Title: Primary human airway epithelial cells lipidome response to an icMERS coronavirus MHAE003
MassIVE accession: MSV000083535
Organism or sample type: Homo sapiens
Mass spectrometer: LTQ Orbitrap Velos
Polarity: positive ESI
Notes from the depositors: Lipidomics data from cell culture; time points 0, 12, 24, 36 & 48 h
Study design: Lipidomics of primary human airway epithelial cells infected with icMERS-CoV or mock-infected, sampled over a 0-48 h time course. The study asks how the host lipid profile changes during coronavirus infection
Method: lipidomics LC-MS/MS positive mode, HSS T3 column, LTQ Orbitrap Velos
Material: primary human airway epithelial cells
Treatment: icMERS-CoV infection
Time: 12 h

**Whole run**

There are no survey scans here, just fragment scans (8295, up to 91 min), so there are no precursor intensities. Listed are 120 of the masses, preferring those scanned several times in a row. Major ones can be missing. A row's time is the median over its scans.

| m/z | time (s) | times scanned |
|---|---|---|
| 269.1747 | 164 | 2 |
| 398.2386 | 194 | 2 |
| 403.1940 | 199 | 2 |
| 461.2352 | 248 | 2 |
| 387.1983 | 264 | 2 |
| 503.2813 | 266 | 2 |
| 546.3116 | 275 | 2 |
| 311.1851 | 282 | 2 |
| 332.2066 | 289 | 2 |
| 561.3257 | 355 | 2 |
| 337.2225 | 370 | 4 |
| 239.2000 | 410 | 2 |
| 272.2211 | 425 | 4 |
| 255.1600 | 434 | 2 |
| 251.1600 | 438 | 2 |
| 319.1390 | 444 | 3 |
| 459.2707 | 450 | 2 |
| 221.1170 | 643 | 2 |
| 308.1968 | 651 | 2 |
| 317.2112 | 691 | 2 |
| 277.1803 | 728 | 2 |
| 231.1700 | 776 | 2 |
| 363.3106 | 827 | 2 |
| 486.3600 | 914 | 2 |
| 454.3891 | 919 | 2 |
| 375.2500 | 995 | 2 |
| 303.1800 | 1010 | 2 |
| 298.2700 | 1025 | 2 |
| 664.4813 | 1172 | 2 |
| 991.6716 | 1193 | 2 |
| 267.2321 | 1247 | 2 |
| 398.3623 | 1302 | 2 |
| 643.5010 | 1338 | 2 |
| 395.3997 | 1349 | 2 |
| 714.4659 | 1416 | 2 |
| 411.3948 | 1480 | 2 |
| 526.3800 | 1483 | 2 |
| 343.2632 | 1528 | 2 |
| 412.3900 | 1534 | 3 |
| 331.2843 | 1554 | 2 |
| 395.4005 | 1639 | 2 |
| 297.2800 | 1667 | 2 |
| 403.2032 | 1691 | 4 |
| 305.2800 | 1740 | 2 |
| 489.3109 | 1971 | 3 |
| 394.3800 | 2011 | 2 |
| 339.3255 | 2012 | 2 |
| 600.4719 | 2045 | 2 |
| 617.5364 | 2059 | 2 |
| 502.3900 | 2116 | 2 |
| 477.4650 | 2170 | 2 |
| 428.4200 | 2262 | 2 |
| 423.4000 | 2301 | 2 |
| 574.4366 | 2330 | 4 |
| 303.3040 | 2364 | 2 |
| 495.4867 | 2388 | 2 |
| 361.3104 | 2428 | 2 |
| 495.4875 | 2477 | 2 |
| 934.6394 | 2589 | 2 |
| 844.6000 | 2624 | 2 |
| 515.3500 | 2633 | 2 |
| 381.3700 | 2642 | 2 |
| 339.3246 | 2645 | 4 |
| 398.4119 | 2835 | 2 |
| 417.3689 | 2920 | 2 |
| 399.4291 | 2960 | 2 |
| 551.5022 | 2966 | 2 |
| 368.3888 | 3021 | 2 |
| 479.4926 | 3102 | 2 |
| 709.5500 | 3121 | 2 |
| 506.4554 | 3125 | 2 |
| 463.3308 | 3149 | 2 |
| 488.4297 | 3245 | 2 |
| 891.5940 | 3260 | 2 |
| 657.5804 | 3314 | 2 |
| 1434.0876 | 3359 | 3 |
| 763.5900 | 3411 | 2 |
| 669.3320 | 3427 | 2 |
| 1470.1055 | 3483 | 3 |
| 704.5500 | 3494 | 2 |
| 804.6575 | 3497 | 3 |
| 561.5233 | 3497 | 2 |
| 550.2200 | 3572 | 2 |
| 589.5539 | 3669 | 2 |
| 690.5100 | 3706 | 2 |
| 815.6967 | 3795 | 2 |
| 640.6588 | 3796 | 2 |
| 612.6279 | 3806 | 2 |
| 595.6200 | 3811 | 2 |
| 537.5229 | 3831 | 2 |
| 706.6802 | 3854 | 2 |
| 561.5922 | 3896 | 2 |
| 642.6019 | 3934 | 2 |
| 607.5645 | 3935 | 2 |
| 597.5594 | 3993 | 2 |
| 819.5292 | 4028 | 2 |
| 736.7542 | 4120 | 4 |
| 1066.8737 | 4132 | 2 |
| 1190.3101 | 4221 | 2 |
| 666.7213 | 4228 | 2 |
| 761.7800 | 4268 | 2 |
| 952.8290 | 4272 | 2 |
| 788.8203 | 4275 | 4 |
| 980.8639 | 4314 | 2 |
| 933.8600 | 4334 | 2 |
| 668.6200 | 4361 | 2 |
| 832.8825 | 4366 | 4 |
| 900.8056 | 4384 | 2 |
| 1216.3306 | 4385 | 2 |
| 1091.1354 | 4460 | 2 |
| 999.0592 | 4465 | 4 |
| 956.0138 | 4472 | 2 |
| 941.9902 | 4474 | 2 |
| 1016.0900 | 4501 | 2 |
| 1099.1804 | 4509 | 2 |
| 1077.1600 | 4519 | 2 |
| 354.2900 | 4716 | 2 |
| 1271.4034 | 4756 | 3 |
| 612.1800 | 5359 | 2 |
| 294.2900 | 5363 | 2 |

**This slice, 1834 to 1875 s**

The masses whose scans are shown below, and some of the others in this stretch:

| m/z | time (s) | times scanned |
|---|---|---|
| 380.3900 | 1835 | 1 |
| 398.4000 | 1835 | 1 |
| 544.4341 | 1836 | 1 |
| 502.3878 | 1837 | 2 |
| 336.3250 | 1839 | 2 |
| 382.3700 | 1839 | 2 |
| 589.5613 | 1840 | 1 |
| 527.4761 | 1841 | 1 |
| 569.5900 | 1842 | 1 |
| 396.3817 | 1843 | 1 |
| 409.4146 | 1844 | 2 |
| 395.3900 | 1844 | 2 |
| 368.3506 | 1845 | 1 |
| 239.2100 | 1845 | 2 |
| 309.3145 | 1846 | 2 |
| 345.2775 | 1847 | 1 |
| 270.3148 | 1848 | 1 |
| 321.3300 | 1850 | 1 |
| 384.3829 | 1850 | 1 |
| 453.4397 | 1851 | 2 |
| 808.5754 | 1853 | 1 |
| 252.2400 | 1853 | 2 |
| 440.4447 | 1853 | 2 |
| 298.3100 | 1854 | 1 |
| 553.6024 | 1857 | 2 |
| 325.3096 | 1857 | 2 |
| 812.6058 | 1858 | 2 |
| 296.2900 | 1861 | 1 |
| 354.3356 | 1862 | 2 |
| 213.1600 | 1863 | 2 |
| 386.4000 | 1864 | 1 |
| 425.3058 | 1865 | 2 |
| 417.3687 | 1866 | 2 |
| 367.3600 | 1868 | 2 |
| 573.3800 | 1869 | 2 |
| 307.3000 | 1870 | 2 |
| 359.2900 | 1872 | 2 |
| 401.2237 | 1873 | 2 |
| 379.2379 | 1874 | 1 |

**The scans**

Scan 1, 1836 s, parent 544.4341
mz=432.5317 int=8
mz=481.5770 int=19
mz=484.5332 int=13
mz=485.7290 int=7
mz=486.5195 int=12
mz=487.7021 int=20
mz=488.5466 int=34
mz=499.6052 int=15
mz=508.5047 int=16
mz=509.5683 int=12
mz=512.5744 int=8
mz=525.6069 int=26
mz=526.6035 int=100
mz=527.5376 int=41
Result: Best ion formula, uncertain: C34H58NO4+. A better scan would help confirm this.

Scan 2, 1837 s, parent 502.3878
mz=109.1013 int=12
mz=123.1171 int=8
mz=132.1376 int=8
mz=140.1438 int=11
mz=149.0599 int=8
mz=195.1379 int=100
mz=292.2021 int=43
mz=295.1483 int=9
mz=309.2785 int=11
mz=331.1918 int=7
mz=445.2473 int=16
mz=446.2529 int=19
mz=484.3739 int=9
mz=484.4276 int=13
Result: Ranked ion formulas (unconfirmed): C31H52NO4+, score 0.86. Assuming C31H52NO4+: assigned ions: 309.2785 C20H37O2+, 195.1379 C12H19O2+, 140.1438 C9H18N+, 109.1013 C8H13+.

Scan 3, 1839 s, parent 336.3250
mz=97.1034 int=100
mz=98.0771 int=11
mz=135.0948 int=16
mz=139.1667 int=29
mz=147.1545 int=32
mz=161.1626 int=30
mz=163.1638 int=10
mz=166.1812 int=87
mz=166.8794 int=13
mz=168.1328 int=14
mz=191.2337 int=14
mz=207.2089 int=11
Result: The ion is C22H42NO+. A better scan would help confirm this. Much of the strong signal is not assigned to this ion.

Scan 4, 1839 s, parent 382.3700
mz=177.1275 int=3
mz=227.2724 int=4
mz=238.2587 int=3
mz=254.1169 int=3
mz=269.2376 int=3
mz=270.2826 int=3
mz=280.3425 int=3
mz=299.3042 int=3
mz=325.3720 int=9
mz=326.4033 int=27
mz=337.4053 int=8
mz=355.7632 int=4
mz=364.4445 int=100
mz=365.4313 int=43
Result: The ion is C24H48NO2+. A better scan would help confirm this. Much of the strong signal is not assigned to this ion.

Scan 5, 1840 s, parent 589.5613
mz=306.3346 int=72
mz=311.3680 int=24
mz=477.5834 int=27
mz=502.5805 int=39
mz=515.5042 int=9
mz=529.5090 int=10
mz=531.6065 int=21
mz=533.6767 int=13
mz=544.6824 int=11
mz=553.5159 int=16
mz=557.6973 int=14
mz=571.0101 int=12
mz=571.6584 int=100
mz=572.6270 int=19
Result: Reads as inorganic or metal-containing ion.

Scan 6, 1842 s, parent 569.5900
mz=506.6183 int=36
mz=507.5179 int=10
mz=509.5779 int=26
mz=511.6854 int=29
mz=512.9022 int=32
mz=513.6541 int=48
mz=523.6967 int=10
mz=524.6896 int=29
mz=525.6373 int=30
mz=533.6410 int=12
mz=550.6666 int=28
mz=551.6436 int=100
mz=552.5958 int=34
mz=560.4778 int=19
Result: Reads as inorganic or metal-containing ion.

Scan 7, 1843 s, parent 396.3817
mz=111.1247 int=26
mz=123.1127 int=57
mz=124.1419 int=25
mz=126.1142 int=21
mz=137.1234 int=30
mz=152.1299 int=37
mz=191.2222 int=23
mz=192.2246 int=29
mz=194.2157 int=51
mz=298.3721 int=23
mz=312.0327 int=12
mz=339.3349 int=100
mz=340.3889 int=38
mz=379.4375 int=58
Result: Best ion formula, uncertain: C25H50NO2+. A better scan would help confirm this. Much of the strong signal is not assigned to this ion.

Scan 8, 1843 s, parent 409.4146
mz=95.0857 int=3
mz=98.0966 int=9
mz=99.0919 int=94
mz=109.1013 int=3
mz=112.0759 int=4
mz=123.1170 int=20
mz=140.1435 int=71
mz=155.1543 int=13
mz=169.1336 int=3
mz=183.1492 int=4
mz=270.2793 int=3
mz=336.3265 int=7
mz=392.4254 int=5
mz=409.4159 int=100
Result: Ranked ion formulas (unconfirmed): C26H53N2O+, score 0.30. Fragments with one fitting formula: 155.1543 C9H19N2+, 140.1435 C9H18N+, 123.1170 C9H15+, 99.0919 C5H11N2+, 98.0966 C6H12N+.

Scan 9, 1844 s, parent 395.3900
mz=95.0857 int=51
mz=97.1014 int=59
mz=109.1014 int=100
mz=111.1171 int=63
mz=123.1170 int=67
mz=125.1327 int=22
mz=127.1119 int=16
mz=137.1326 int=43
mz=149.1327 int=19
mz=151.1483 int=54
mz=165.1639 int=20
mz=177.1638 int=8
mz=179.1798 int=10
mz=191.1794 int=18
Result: Assigned product ions: 151.1483 C11H19+, 123.1170 C9H15+, 111.1171 C8H15+, 109.1014 C8H13+, 97.1014 C7H13+, 95.0857 C7H11+. C26H51O2+; most likely C26H50O2 as [M+H]+. No structure assigned.

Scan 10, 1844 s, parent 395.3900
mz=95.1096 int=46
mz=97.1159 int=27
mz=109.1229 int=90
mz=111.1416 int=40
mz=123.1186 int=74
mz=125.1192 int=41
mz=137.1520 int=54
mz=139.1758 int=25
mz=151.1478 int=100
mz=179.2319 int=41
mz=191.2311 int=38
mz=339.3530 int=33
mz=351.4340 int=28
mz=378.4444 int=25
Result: The ion is C26H51O2+. A better scan would help confirm this. Much of the strong signal is not assigned to this ion.

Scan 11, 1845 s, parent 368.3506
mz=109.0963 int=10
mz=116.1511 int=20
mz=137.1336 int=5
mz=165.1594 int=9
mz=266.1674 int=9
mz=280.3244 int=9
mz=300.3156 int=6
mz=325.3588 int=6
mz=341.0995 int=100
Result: Best ion formula, uncertain: C23H46NO2+. A better scan would help confirm this. Much of the strong signal is not assigned to this ion.

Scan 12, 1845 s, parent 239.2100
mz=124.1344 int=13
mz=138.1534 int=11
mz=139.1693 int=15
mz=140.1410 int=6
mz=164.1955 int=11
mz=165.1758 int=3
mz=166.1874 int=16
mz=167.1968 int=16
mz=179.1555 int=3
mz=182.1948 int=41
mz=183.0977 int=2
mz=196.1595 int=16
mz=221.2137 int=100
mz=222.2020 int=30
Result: The ion is C14H27N2O+. A better scan would help confirm this. Much of the strong signal is not assigned to this ion.

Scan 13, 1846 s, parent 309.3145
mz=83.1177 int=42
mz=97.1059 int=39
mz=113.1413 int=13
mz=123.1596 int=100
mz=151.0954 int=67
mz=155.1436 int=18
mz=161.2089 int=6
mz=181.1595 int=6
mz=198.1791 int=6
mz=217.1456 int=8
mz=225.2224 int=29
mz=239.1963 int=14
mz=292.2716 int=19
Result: The ion is C21H41O+. A better scan would help confirm this. Much of the strong signal is not assigned to this ion.

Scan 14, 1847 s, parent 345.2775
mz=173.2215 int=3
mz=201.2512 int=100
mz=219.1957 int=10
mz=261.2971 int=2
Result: Best ion formula, uncertain: C23H37O2+. A better scan would help confirm this. Much of the strong signal is not assigned to this ion.

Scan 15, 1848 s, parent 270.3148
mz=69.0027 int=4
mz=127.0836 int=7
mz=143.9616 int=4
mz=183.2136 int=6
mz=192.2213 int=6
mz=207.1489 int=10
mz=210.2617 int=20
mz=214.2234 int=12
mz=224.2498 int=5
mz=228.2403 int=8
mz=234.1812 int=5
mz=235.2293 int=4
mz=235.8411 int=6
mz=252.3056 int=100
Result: Best ion formula, uncertain: C18H40N+.

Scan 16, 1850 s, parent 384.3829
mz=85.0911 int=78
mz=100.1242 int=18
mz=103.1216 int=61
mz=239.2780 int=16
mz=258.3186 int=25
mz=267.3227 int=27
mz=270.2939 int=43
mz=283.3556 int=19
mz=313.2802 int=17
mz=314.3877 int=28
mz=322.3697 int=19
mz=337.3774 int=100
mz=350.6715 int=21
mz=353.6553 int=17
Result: The ion is C24H50NO2+. Much of the strong signal is not assigned to this ion.

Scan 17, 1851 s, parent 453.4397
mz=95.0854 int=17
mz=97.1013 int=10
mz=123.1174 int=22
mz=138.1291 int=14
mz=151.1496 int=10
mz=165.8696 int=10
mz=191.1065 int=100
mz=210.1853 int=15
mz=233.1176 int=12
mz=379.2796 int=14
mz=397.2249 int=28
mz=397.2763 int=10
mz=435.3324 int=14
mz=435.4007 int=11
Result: Fragments with one fitting formula: 123.1174 C9H15+, 97.1013 C7H13+, 95.0854 C7H11+.

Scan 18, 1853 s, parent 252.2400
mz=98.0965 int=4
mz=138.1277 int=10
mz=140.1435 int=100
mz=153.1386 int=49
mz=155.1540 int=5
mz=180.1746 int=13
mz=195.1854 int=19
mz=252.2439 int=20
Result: C15H30N3+; most likely C15H29N3 as [M+H]+. No structure assigned.

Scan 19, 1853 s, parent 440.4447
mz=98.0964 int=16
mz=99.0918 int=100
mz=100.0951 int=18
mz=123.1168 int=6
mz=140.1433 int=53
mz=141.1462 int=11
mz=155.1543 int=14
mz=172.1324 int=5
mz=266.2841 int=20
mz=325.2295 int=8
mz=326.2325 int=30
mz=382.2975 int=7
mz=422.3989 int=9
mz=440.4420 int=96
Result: Fragments with one fitting formula: 155.1543 C9H19N2+, 140.1433 C9H18N+, 123.1168 C9H15+, 99.0918 C5H11N2+, 98.0964 C6H12N+.

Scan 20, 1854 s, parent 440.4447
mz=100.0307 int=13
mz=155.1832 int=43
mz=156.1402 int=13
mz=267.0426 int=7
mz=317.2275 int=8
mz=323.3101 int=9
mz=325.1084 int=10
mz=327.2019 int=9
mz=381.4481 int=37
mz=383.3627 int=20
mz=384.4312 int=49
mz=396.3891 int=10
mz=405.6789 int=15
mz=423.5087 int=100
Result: Best ion formula, uncertain: C28H58NO2+. A better scan would help confirm this. Much of the strong signal is not assigned to this ion.

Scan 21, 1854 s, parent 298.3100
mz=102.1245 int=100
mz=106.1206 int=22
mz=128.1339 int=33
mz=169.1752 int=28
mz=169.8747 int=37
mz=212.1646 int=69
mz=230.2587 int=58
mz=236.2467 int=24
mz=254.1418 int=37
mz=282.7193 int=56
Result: The ion is C19H40NO+. Much of the strong signal is not assigned to this ion.

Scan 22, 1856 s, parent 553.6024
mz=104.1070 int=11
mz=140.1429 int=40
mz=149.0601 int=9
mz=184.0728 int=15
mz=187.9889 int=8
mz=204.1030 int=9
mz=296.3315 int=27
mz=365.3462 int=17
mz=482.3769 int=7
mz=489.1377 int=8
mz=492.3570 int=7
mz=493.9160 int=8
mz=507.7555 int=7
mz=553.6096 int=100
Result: Fragments with one fitting formula: 140.1429 C9H18N+, 104.1070 C5H14NO+. Often a marker: 104.1070 (choline); isomers are possible.

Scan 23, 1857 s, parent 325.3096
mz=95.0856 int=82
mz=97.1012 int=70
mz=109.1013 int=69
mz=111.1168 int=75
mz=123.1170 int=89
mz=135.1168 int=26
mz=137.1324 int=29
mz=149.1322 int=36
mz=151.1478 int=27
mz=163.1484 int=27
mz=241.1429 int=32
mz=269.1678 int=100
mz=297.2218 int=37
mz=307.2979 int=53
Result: C21H41O2+; most likely C21H40O2 as [M+H]+. No structure assigned.

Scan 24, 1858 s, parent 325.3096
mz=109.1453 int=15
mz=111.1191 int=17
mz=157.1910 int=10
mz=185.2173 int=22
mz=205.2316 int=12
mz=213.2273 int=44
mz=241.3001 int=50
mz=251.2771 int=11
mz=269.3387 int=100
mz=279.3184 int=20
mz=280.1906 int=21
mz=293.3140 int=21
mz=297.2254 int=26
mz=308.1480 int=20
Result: The ion is C21H41O2+. A better scan would help confirm this. Much of the strong signal is not assigned to this ion.

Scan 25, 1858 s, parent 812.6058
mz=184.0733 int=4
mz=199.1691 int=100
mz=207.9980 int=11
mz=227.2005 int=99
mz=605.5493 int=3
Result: [M+NH4]+ of C42H82O13; probably CCCCCCCCCCCC(=O)OCCOCCOCCOCCOCCOCCOCCOCCOCCOCCOC(=O)CCCCCCCCC or a near isomer.

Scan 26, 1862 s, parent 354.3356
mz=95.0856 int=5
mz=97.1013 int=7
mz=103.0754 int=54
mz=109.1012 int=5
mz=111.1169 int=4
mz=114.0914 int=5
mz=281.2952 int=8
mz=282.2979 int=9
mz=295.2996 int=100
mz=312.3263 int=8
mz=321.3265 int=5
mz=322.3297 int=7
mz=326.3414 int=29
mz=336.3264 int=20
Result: The ion is C22H44NO2+.

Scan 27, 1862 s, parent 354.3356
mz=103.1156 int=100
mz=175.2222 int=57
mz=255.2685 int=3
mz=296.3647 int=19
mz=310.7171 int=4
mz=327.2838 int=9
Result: Best ion formula, uncertain: C22H44NO2+. Much of the strong signal is not assigned to this ion.

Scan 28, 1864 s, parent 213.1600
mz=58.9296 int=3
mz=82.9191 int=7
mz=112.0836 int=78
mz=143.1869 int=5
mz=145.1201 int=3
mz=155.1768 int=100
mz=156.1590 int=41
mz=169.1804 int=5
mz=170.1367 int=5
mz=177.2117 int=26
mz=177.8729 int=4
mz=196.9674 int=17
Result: The ion is C11H21N2O2+. A better scan would help confirm this. Much of the strong signal is not assigned to this ion.

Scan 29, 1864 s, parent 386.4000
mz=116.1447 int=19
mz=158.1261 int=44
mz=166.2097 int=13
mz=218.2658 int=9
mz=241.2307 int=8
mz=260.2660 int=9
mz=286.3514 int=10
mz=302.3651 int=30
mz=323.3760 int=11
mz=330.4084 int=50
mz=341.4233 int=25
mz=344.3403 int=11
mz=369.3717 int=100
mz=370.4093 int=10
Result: Best ion formula, uncertain: C24H52NO2+.

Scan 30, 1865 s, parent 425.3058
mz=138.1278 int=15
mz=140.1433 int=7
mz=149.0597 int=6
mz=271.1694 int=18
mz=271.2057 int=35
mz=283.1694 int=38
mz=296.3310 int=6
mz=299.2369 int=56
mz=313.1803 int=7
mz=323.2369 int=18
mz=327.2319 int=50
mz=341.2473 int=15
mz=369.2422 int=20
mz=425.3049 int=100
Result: Fragments with one fitting formula: 140.1433 C9H18N+, 138.1278 C9H16N+.

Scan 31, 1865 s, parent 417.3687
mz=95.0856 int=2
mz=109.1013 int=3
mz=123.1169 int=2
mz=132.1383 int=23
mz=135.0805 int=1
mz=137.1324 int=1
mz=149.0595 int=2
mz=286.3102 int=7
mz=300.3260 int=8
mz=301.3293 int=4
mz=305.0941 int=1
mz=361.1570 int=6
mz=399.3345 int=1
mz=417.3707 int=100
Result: The ion is C26H50NaO2+. Another ion of the same compound would help confirm this.

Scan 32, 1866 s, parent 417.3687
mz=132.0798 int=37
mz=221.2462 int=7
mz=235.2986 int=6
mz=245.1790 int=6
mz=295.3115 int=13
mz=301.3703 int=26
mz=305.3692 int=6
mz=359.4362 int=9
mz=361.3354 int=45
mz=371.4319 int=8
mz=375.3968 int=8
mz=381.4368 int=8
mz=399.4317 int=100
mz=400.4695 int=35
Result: Best ion formula, uncertain: C26H50NaO2+. Another ion of the same compound would help confirm this.

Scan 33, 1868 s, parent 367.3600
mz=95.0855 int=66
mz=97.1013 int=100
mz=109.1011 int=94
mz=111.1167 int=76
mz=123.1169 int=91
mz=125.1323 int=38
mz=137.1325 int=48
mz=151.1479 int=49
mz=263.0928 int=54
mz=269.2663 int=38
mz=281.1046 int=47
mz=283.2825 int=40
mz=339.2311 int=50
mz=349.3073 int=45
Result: Fragments with one fitting formula: 123.1169 C9H15+, 111.1167 C8H15+, 109.1011 C8H13+, 97.1013 C7H13+, 95.0855 C7H11+.

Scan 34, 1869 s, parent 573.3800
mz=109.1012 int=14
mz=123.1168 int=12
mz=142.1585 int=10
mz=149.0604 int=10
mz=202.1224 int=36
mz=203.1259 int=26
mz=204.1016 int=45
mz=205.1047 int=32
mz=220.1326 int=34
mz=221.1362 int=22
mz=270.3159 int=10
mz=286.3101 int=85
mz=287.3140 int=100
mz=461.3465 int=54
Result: Fragments with one fitting formula: 142.1585 C9H20N+, 123.1168 C9H15+, 109.1012 C8H13+.

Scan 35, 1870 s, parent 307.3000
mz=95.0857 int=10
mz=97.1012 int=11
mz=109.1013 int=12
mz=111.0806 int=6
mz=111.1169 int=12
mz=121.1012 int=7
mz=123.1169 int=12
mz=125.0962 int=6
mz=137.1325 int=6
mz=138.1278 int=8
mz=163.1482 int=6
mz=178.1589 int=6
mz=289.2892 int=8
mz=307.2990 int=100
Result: Fragment formulas: 123.1169 C9H15+, 111.1169 C8H15+, 109.1013 C8H13+. The ion is C21H39O+.

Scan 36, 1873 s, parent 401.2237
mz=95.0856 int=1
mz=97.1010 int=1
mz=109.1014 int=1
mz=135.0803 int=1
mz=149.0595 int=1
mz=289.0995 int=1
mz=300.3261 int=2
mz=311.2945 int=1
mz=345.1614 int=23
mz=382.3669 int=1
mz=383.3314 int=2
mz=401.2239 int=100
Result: Ranked ion formulas (unconfirmed): C24H34O3P+, score 0.12. Precursor loses C4H8 to 345.1614.

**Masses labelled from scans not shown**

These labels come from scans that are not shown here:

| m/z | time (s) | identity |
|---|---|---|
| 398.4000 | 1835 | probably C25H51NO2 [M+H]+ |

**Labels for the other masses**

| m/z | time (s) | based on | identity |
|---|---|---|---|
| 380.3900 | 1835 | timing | probably [M+H-H2O]+ of the molecule that gives 398.4000 (C25H51NO2) |
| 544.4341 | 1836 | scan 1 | tentatively C34H58NO4+ |
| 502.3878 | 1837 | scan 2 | unlabelled |
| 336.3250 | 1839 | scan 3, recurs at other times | probably C22H42NO+ (the spectrum may be mixed) (perhaps background, or a peak's tail) |
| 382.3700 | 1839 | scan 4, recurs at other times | probably C24H48NO2+ (the spectrum may be mixed) (perhaps background, or a peak's tail) |
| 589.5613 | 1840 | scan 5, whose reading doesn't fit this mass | unlabelled |
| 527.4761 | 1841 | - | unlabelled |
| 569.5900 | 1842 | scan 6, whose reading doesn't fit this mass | unlabelled |
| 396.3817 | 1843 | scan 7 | tentatively C25H50NO2+ (the spectrum may be mixed) |
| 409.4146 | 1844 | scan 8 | unlabelled |
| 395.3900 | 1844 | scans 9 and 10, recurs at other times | probably C26H50O2 [M+H]+ (perhaps background, or a peak's tail) |
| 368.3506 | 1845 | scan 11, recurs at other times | tentatively C23H46NO2+ (the spectrum may be mixed) (perhaps background, or a peak's tail) |
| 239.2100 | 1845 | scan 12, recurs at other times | probably C14H27N2O+ (the spectrum may be mixed) (perhaps background, or a peak's tail) |
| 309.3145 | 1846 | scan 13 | probably C21H41O+ (the spectrum may be mixed) |
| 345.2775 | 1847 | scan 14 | tentatively C23H37O2+ (the spectrum may be mixed) |
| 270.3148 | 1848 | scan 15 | tentatively C18H40N+ |
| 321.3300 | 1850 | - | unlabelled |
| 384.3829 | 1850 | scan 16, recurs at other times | probably C24H50NO2+ (the spectrum may be mixed) (perhaps background, or a peak's tail) |
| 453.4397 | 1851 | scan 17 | unlabelled |
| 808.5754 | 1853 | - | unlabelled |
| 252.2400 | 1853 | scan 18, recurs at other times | probably C15H29N3 [M+H]+ (perhaps background, or a peak's tail) |
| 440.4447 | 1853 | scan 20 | tentatively C28H58NO2+ (the spectrum may be mixed) |
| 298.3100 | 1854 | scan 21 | probably C19H40NO+ (the spectrum may be mixed) |
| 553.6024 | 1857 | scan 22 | unlabelled |
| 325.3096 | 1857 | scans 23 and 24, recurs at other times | probably C21H40O2 [M+H]+ (perhaps background, or a peak's tail) |
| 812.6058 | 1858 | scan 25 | likely CCCCCCCCCCCC(=O)OCCOCCOCCOCCOCCOCCOCCOCCOCCOCCOC(=O)CCCCCCCCC or an isomer, C42H82O13 [M+NH4]+, usually a lab contaminant |
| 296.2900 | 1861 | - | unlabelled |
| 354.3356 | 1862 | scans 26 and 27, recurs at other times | C22H44NO2+ (perhaps background, or a peak's tail) |
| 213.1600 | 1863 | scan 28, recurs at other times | probably C11H21N2O2+ (the spectrum may be mixed) (perhaps background, or a peak's tail) |
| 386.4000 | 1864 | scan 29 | tentatively C24H52NO2+ |
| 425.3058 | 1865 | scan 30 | unlabelled |
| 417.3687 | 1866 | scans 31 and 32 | probably C26H50NaO2+ |
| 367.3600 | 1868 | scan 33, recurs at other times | unlabelled (perhaps background, or a peak's tail) |
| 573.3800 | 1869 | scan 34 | unlabelled |
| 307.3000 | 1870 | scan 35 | C21H39O+ |
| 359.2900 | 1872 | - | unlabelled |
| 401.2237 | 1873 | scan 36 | unlabelled |
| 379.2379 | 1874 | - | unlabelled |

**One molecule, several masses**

- At 1835 s, 2 masses probably come from one molecule, C25H51NO2: 398.4000 [M+H]+ and 380.3900 [M+H-H2O]+.